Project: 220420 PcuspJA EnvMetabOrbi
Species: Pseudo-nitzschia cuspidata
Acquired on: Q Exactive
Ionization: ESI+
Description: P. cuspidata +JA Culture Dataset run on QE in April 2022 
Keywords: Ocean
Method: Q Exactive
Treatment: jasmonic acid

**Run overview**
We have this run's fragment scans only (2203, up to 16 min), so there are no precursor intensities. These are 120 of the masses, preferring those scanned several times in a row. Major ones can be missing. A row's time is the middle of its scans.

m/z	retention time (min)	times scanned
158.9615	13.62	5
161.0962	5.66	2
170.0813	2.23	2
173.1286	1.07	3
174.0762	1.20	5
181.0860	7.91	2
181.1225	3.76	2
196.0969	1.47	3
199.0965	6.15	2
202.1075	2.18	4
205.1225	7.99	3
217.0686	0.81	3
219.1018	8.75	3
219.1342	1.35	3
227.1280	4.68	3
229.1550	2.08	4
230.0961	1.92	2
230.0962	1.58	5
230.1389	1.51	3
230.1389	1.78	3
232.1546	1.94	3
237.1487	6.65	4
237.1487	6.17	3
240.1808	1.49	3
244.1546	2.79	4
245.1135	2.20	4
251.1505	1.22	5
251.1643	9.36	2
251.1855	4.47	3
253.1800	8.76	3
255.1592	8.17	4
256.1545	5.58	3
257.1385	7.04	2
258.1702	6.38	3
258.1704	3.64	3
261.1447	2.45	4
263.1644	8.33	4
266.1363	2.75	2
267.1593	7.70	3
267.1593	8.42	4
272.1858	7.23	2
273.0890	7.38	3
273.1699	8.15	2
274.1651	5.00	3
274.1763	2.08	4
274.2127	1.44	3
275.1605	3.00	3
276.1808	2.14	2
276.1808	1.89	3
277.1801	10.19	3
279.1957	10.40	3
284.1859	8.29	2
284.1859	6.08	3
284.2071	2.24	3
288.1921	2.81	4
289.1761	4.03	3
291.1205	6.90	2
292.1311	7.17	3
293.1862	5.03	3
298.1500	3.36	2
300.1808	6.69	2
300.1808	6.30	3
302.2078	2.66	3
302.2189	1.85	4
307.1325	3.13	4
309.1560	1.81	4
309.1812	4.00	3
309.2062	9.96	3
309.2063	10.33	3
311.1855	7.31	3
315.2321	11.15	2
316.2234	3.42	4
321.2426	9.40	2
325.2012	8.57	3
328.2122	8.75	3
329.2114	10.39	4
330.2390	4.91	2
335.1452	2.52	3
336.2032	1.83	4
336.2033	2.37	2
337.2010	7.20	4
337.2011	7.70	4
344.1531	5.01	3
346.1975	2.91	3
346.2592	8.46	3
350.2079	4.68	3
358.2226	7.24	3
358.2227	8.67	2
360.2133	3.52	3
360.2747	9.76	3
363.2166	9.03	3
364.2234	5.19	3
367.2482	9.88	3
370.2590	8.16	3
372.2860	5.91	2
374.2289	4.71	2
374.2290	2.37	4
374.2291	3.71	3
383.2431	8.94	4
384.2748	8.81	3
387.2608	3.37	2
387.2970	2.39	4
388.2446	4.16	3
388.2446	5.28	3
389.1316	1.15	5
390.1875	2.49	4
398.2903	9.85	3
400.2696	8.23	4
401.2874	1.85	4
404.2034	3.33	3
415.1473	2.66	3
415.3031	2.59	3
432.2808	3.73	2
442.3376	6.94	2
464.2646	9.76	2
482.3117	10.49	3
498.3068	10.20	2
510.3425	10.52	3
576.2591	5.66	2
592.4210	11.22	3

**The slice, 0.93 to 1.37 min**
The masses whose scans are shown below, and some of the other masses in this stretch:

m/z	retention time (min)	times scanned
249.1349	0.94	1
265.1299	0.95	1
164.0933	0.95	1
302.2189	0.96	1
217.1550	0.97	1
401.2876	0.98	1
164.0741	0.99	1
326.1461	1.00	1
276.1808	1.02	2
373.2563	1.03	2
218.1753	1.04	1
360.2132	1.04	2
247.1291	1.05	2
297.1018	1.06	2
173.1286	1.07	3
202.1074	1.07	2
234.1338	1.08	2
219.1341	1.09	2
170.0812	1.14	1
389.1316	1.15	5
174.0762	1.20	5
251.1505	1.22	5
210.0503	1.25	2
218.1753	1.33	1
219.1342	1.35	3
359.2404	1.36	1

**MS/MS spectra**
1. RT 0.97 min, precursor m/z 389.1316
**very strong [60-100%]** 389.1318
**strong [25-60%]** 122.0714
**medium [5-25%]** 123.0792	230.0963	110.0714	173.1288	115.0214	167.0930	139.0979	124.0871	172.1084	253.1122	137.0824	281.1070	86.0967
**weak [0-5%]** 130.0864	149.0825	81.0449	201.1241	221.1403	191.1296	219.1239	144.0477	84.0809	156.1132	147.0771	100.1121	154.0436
Low-mass fragments fit 173.1288 C8H17N2O2+, 172.1084 C7H14N3O2+, 167.0930 C7H11N4O+, 149.0825 C7H9N4+, 139.0979 C6H11N4+, 137.0824 C6H9N4+, 130.0864 C6H12NO2+, 124.0871 C6H10N3+, 122.0714 C6H8N3+, 110.0714 C5H8N3+, 86.0967 C5H12N+, 81.0449 C4H5N2+. Commonly read as 110.0714 (histidine immonium), though other structures fit. Candidate ion formulas, none certain: C15H25N4O4S2+ 0.35. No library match.

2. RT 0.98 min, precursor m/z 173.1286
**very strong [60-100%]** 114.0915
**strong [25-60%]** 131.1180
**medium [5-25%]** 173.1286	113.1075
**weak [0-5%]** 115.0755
[M+H]+ of C8H16N2O2, probably N-(4-acetamidobutyl)acetamide, CC(=O)NCCCCNC(C)=O. Class: Carboxylic acids and derivatives.
Ranked candidates for C8H16N2O2 [M+H]+: N-(4-acetamidobutyl)acetamide, CC(=O)NCCCCNC(C)=O (0.77); none of these (0.23)
Peaks: m/z 113.1075 C6H13N2+; m/z 114.0915 C6H12NO+ (*CCCCNC(C)=O); m/z 131.1180 C6H15N2O+; m/z 173.1286 C8H17N2O2+ precursor

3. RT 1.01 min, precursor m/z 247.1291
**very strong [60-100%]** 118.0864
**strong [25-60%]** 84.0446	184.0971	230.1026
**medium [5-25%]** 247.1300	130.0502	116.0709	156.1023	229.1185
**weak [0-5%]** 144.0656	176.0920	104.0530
[M+H]+ of C10H18N2O5, probably gamma-glutamylvaline, CC(C)C(NC(=O)CCC(N)C(=O)O)C(=O)O.
Ranked candidates for C10H18N2O5 [M+H]+: gamma-glutamylvaline, CC(C)C(NC(=O)CCC(N)C(=O)O)C(=O)O (0.71); 2-amino-5-[[(1S)-1-carboxybutyl]amino]-5-oxopentanoic acid, CCCC(NC(=O)CCC(N)C(=O)O)C(=O)O (0.08); none of these (0.21)
Peaks: m/z 84.0446 C4H6NO+; m/z 116.0709 C5H10NO2+ (*NC(C(=O)O)C(C)C); m/z 118.0864 C5H12NO2+ (*NC(C(=O)O)C(C)C); m/z 130.0502 C5H8NO3+ (*C(=O)CCC(N)C(=O)O); m/z 144.0656 C6H10NO3+ (*C(=O)NC(C(=O)O)C(C)C); m/z 156.1023 C8H14NO2+; m/z 184.0971 C9H14NO3+; m/z 229.1185 C10H17N2O4+; m/z 230.1026 C10H16NO5+; m/z 247.1300 C10H19N2O5+ precursor

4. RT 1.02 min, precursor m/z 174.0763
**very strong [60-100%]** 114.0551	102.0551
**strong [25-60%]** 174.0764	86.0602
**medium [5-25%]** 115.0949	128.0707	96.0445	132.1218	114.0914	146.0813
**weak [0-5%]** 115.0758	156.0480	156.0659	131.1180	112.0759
The ion is C7H12NO4+.
Peaks: m/z 86.0602 C4H8NO+; m/z 96.0445 C5H6NO+; m/z 102.0551 C4H8NO2+; m/z 114.0551 C5H8NO2+; m/z 115.0758 C6H11O2+; m/z 128.0707 C6H10NO2+; m/z 146.0813 C6H12NO3+; m/z 174.0764 C7H12NO4+ precursor

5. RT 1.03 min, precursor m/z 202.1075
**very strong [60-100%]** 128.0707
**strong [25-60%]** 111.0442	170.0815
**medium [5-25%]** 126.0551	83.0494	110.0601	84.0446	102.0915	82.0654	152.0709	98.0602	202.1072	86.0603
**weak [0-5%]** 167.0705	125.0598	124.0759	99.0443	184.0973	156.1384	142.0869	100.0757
The ion is C9H16NO4+.
Peaks: m/z 82.0654 C5H8N+; m/z 83.0494 C5H7O+; m/z 84.0446 C4H6NO+; m/z 86.0603 C4H8NO+; m/z 98.0602 C5H8NO+; m/z 102.0915 C5H12NO+; m/z 110.0601 C6H8NO+; m/z 111.0442 C6H7O2+; m/z 126.0551 C6H8NO2+; m/z 128.0707 C6H10NO2+; m/z 152.0709 C8H10NO2+; m/z 167.0705 C9H11O3+; m/z 170.0815 C8H12NO3+; m/z 202.1072 C9H16NO4+ precursor

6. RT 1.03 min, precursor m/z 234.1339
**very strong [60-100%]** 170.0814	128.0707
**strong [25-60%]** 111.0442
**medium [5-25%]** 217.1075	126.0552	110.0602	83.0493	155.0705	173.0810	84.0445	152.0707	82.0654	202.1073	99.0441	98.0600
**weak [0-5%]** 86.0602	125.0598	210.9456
Ion C10H20NO5+, likely [M+H]+ of C10H19NO5; structure open. Class: Organooxygen compounds.
Peaks: m/z 82.0654 C5H8N+; m/z 83.0493 C5H7O+; m/z 84.0445 C4H6NO+; m/z 86.0602 C4H8NO+; m/z 98.0600 C5H8NO+; m/z 99.0441 C5H7O2+; m/z 110.0602 C6H8NO+; m/z 111.0442 C6H7O2+; m/z 125.0598 C7H9O2+; m/z 126.0552 C6H8NO2+; m/z 128.0707 C6H10NO2+; m/z 152.0707 C8H10NO2+; m/z 155.0705 C8H11O3+; m/z 170.0814 C8H12NO3+; m/z 173.0810 C8H13O4+; m/z 202.1073 C9H16NO4+; m/z 217.1075 C10H17O5+

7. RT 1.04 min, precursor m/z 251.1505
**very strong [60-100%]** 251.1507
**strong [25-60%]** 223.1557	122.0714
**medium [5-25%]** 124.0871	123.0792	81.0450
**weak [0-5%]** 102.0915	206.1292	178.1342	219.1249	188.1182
Ion C12H19N4O2+, likely [M+H]+ of C12H18N4O2; structure open.
Ranked candidates for C12H18N4O2 [M+H]+: CC(=CCCO)N(C=O)Cc1cnc(C)nc1N (0.19); CCC(=O)C(C)N(C=O)Cc1cnc(C)nc1N (in silico) (0.09); none of these (0.72)
Peaks: m/z 81.0450 C4H5N2+; m/z 102.0915 C5H12NO+; m/z 122.0714 C6H8N3+; m/z 124.0871 C6H10N3+; m/z 206.1292 C11H16N3O+; m/z 223.1557 C11H19N4O+; m/z 251.1507 C12H19N4O2+ precursor

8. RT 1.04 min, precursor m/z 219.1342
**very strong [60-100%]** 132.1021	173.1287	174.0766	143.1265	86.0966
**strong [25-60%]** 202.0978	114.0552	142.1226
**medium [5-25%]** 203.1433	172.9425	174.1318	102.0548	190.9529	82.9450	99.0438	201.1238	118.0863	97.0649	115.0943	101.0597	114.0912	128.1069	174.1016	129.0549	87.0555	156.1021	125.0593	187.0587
The ion is C9H19N2O4+. Another ion of the same compound would help confirm this.
Peaks: m/z 86.0966 C5H12N+; m/z 87.0555 C3H7N2O+; m/z 97.0649 C6H9O+; m/z 99.0438 C5H7O2+; m/z 101.0597 C5H9O2+; m/z 102.0548 C4H8NO2+; m/z 114.0552 C5H8NO2+; m/z 114.0912 C6H12NO+; m/z 118.0863 C5H12NO2+; m/z 125.0593 C7H9O2+; m/z 128.1069 C7H14NO+; m/z 129.0549 C6H9O3+; m/z 132.1021 C6H14NO2+; m/z 142.1226 C8H16NO+; m/z 156.1021 C8H14NO2+; m/z 173.1287 C8H17N2O2+; m/z 174.0766 C7H12NO4+; m/z 201.1238 C9H17N2O3+

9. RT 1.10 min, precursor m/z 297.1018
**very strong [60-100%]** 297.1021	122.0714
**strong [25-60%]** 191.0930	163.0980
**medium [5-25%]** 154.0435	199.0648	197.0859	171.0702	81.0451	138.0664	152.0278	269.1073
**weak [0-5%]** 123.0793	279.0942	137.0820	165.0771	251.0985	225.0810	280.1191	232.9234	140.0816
Tentative composition C12H17N4O3S+.
Peaks: m/z 81.0451 C4H5N2+; m/z 122.0714 C6H8N3+; m/z 137.0820 C6H9N4+; m/z 138.0664 C6H8N3O+; m/z 152.0278 C6H6N3S+; m/z 154.0435 C6H8N3S+; m/z 163.0980 C8H11N4+; m/z 165.0771 C7H9N4O+; m/z 171.0702 C6H11N4S+; m/z 191.0930 C9H11N4O+; m/z 197.0859 C8H13N4S+; m/z 199.0648 C7H11N4OS+; m/z 269.1073 C11H17N4O2S+; m/z 297.1021 C12H17N4O3S+ precursor

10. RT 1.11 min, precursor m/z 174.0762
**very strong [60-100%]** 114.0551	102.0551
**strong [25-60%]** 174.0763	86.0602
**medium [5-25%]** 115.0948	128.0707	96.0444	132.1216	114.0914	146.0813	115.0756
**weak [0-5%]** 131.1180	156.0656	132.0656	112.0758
The ion is C7H12NO4+.
Peaks: m/z 86.0602 C4H8NO+; m/z 96.0444 C5H6NO+; m/z 102.0551 C4H8NO2+; m/z 114.0551 C5H8NO2+; m/z 115.0756 C6H11O2+; m/z 128.0707 C6H10NO2+; m/z 146.0813 C6H12NO3+; m/z 174.0763 C7H12NO4+ precursor

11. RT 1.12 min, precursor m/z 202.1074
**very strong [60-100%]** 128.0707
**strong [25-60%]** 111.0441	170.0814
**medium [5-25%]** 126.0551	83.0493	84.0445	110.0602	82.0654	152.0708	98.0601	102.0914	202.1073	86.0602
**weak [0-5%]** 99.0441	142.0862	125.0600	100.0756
The ion is C9H16NO4+.
Peaks: m/z 82.0654 C5H8N+; m/z 83.0493 C5H7O+; m/z 84.0445 C4H6NO+; m/z 86.0602 C4H8NO+; m/z 98.0601 C5H8NO+; m/z 102.0914 C5H12NO+; m/z 110.0602 C6H8NO+; m/z 111.0441 C6H7O2+; m/z 126.0551 C6H8NO2+; m/z 128.0707 C6H10NO2+; m/z 152.0708 C8H10NO2+; m/z 170.0814 C8H12NO3+; m/z 202.1073 C9H16NO4+ precursor

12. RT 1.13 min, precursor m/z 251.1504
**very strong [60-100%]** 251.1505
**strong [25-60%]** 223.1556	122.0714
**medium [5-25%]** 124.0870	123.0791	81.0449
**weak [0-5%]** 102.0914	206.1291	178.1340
Ion C12H19N4O2+, likely [M+H]+ of C12H18N4O2; structure open. Class: Diazines.
Ranked candidates for C12H18N4O2 [M+H]+: CC(=CCCO)N(C=O)Cc1cnc(C)nc1N (0.19); CCC(=O)C(C)N(C=O)Cc1cnc(C)nc1N (in silico) (0.09); none of these (0.72)
Peaks: m/z 81.0449 C4H5N2+; m/z 102.0914 C5H12NO+; m/z 122.0714 C6H8N3+; m/z 124.0870 C6H10N3+; m/z 206.1291 C11H16N3O+; m/z 223.1556 C11H19N4O+; m/z 251.1505 C12H19N4O2+ precursor

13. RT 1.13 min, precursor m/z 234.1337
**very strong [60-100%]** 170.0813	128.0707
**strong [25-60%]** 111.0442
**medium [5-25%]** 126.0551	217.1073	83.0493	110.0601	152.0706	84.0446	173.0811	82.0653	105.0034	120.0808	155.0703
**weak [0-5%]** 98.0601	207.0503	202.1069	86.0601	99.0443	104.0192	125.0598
Ion C10H20NO5+, likely [M+H]+ of C10H19NO5; structure open. Class: Organooxygen compounds.
Peaks: m/z 82.0653 C5H8N+; m/z 83.0493 C5H7O+; m/z 84.0446 C4H6NO+; m/z 86.0601 C4H8NO+; m/z 98.0601 C5H8NO+; m/z 110.0601 C6H8NO+; m/z 111.0442 C6H7O2+; m/z 120.0808 C8H10N+; m/z 126.0551 C6H8NO2+; m/z 128.0707 C6H10NO2+; m/z 152.0706 C8H10NO2+; m/z 155.0703 C8H11O3+; m/z 170.0813 C8H12NO3+; m/z 173.0811 C8H13O4+; m/z 202.1069 C9H16NO4+; m/z 217.1073 C10H17O5+

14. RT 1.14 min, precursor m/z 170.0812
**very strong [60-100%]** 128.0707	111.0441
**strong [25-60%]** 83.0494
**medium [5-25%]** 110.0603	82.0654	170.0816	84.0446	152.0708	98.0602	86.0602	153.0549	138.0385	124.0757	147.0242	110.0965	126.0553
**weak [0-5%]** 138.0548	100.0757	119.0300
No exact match. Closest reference: 2-Acetamidophenol, CC(=O)Nc1ccccc1O ([M+H]+ 152.0706), shifted by +18.0106 (+H2O). 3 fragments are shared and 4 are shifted. Ion formula C8H12NO3+. Suggests water added: a hydrated form, or a less dehydrated ion of the same compound. The formula is firmer than the structure.
Peaks: m/z 82.0654 C5H8N+; m/z 83.0494 C5H7O+; m/z 98.0602 C5H8NO+; m/z 100.0757 C5H10NO+; m/z 110.0603 C6H8NO+; m/z 111.0441 C6H7O2+; m/z 128.0707 C6H10NO2+; m/z 152.0708 C8H10NO2+; m/z 170.0816 C8H12NO3+ precursor

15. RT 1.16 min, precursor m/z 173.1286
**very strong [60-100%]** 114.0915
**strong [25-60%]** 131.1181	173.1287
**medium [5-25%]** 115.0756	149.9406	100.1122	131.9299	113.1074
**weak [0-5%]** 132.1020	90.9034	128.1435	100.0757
The ion is C8H17N2O2+. May be an in-source fragment.
Peaks: m/z 100.1122 C6H14N+; m/z 113.1074 C6H13N2+; m/z 114.0915 C6H12NO+; m/z 115.0756 C6H11O2+; m/z 131.1181 C6H15N2O+; m/z 132.1020 C6H14NO2+; m/z 173.1287 C8H17N2O2+ precursor

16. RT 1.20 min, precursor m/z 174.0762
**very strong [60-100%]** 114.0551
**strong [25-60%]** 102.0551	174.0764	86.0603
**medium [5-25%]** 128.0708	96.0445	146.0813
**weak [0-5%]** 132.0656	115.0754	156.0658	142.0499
The ion is C7H12NO4+. Class: Carboxylic acids and derivatives.
Peaks: m/z 86.0603 C4H8NO+; m/z 96.0445 C5H6NO+; m/z 102.0551 C4H8NO2+; m/z 114.0551 C5H8NO2+; m/z 115.0754 C6H11O2+; m/z 128.0708 C6H10NO2+; m/z 132.0656 C5H10NO3+; m/z 146.0813 C6H12NO3+; m/z 174.0764 C7H12NO4+ precursor

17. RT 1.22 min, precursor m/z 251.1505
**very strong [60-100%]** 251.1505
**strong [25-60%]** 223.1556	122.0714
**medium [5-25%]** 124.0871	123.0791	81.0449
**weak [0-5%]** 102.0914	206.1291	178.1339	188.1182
Ion C12H19N4O2+, likely [M+H]+ of C12H18N4O2; structure open. Class: Diazines.
Ranked candidates for C12H18N4O2 [M+H]+: CC(=CCCO)N(C=O)Cc1cnc(C)nc1N (0.19); CCC(=O)C(C)N(C=O)Cc1cnc(C)nc1N (in silico) (0.09); none of these (0.72)
Peaks: m/z 81.0449 C4H5N2+; m/z 102.0914 C5H12NO+; m/z 122.0714 C6H8N3+; m/z 124.0871 C6H10N3+; m/z 206.1291 C11H16N3O+; m/z 223.1556 C11H19N4O+; m/z 251.1505 C12H19N4O2+ precursor

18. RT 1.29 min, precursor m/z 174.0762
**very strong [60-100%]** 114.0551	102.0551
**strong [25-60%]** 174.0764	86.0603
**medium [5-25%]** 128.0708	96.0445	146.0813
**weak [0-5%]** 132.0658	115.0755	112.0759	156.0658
The ion is C7H12NO4+. Class: Carboxylic acids and derivatives.
Peaks: m/z 86.0603 C4H8NO+; m/z 96.0445 C5H6NO+; m/z 102.0551 C4H8NO2+; m/z 114.0551 C5H8NO2+; m/z 128.0708 C6H10NO2+; m/z 146.0813 C6H12NO3+; m/z 174.0764 C7H12NO4+ precursor

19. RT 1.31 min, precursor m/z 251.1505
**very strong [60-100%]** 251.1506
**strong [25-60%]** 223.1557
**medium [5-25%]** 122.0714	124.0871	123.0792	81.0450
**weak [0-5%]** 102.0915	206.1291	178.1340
Ion C12H19N4O2+, likely [M+H]+ of C12H18N4O2; structure open. Class: Diazines.
Ranked candidates for C12H18N4O2 [M+H]+: CC(=CCCO)N(C=O)Cc1cnc(C)nc1N (0.19); CCC(=O)C(C)N(C=O)Cc1cnc(C)nc1N (in silico) (0.09); none of these (0.72)
Peaks: m/z 81.0450 C4H5N2+; m/z 102.0915 C5H12NO+; m/z 122.0714 C6H8N3+; m/z 124.0871 C6H10N3+; m/z 206.1291 C11H16N3O+; m/z 223.1557 C11H19N4O+; m/z 251.1506 C12H19N4O2+ precursor

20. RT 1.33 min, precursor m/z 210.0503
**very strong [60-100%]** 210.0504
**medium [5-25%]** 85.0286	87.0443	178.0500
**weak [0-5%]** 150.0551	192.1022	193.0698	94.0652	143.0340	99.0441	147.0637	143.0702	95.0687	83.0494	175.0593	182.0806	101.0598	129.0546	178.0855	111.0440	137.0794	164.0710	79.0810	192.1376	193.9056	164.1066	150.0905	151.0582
Low-mass fragments fit 143.0702 C7H11O3+, 143.0340 C6H7O4+, 111.0440 C6H7O2+, 99.0441 C5H7O2+, 87.0443 C4H7O2+, 85.0286 C4H5O2+, 83.0494 C5H7O+. No confident formula. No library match.

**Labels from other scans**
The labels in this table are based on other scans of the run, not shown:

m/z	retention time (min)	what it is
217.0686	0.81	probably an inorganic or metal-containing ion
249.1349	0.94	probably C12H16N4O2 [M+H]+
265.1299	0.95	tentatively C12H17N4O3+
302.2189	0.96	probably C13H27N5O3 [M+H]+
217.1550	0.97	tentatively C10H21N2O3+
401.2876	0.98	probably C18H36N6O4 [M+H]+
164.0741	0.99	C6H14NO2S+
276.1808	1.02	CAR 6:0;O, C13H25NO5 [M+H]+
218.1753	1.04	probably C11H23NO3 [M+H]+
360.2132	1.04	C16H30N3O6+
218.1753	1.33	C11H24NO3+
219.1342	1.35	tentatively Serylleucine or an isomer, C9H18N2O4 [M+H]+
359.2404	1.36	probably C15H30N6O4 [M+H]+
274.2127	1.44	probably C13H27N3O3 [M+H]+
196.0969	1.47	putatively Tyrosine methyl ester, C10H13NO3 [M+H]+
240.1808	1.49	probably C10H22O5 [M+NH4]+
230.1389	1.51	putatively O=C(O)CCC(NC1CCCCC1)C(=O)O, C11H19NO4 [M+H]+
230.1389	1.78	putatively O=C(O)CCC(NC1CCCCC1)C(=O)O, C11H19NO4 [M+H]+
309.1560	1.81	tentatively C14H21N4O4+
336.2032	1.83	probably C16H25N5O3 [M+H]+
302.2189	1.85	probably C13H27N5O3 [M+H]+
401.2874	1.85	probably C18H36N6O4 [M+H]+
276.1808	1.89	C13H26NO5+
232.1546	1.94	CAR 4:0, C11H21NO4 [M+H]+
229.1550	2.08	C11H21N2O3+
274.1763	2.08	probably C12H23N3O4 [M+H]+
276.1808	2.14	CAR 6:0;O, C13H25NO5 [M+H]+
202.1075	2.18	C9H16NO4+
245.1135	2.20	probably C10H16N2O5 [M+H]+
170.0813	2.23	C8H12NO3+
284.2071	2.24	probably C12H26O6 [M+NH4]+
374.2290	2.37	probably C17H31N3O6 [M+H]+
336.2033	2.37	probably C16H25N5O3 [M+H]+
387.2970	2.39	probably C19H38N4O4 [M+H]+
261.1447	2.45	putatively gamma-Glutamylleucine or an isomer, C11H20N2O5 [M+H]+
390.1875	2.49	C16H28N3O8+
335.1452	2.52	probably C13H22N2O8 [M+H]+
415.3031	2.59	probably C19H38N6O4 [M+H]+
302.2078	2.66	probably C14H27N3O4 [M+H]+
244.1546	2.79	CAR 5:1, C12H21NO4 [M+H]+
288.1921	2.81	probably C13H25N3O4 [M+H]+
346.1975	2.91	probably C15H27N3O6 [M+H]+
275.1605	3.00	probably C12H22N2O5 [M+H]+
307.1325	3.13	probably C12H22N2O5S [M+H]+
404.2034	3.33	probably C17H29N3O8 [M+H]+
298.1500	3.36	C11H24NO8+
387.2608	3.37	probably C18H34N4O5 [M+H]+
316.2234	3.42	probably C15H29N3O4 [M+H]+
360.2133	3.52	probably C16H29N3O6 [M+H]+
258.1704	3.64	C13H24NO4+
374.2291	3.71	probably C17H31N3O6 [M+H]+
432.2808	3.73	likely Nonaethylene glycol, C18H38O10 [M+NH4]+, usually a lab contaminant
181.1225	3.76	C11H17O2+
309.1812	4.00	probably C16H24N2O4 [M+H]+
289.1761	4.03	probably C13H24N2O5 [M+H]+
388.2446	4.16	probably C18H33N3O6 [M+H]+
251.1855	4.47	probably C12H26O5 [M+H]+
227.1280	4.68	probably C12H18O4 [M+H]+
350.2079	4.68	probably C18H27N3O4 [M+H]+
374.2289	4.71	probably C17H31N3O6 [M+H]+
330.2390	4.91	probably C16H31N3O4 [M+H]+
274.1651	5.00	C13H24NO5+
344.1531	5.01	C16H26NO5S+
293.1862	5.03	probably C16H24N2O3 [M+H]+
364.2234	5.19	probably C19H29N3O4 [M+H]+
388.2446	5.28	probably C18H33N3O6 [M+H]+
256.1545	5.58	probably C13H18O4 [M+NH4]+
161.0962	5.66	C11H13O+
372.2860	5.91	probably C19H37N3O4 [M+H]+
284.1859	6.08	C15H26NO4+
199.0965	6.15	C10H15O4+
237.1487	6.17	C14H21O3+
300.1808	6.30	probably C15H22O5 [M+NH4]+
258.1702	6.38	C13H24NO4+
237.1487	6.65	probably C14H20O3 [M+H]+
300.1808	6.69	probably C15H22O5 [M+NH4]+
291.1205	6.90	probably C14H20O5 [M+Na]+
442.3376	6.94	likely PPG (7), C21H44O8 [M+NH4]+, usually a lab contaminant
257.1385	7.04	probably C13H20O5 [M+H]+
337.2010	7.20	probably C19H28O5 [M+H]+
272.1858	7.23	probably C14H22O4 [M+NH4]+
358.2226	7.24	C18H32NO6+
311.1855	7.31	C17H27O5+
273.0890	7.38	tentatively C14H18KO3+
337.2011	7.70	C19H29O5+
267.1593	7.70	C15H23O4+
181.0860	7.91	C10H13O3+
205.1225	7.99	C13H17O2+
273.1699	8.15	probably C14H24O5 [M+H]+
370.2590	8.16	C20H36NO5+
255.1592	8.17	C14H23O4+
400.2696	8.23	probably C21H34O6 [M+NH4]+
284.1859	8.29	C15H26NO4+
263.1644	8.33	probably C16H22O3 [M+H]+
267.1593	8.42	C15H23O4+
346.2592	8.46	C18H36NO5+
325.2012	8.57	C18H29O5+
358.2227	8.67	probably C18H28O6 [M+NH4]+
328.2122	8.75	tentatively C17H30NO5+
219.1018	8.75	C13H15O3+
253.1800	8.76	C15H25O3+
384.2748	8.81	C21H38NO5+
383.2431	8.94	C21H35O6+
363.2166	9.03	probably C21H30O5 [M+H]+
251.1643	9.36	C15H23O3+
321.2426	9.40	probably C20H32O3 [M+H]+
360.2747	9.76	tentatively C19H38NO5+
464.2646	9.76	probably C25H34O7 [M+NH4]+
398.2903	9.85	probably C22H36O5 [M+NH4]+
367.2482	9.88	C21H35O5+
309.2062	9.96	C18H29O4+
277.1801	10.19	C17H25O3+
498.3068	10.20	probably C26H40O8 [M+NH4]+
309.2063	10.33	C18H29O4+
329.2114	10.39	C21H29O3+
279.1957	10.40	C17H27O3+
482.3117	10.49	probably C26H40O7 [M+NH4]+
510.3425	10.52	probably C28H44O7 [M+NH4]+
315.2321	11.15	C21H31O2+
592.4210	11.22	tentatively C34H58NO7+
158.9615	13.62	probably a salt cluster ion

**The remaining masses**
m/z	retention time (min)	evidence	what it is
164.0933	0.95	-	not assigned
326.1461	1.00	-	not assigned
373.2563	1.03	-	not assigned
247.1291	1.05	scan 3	likely gamma-glutamylvaline, C10H18N2O5 [M+H]+
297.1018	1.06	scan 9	tentatively C12H17N4O3S+
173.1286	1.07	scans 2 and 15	likely N-(4-acetamidobutyl)acetamide, C8H16N2O2 [M+H]+
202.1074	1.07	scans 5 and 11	C9H16NO4+
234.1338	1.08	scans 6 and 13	probably C10H19NO5 [M+H]+
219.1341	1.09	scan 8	probably C9H19N2O4+
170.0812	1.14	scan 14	C8H12NO3+
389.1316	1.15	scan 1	not assigned
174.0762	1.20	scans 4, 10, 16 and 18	C7H12NO4+
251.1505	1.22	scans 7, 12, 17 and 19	probably C12H18N4O2 [M+H]+
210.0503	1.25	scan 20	not assigned
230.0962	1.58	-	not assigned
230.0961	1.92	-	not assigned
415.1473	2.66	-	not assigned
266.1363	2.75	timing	probably [M+Na]+ of the molecule that gives 244.1546 (CAR 5:1)
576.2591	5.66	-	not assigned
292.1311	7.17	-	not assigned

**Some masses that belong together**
- At 2.79 min, 2 masses probably come from one molecule, CAR 5:1 (C12H21NO4): 244.1546 [M+H]+ and 266.1363 [M+Na]+.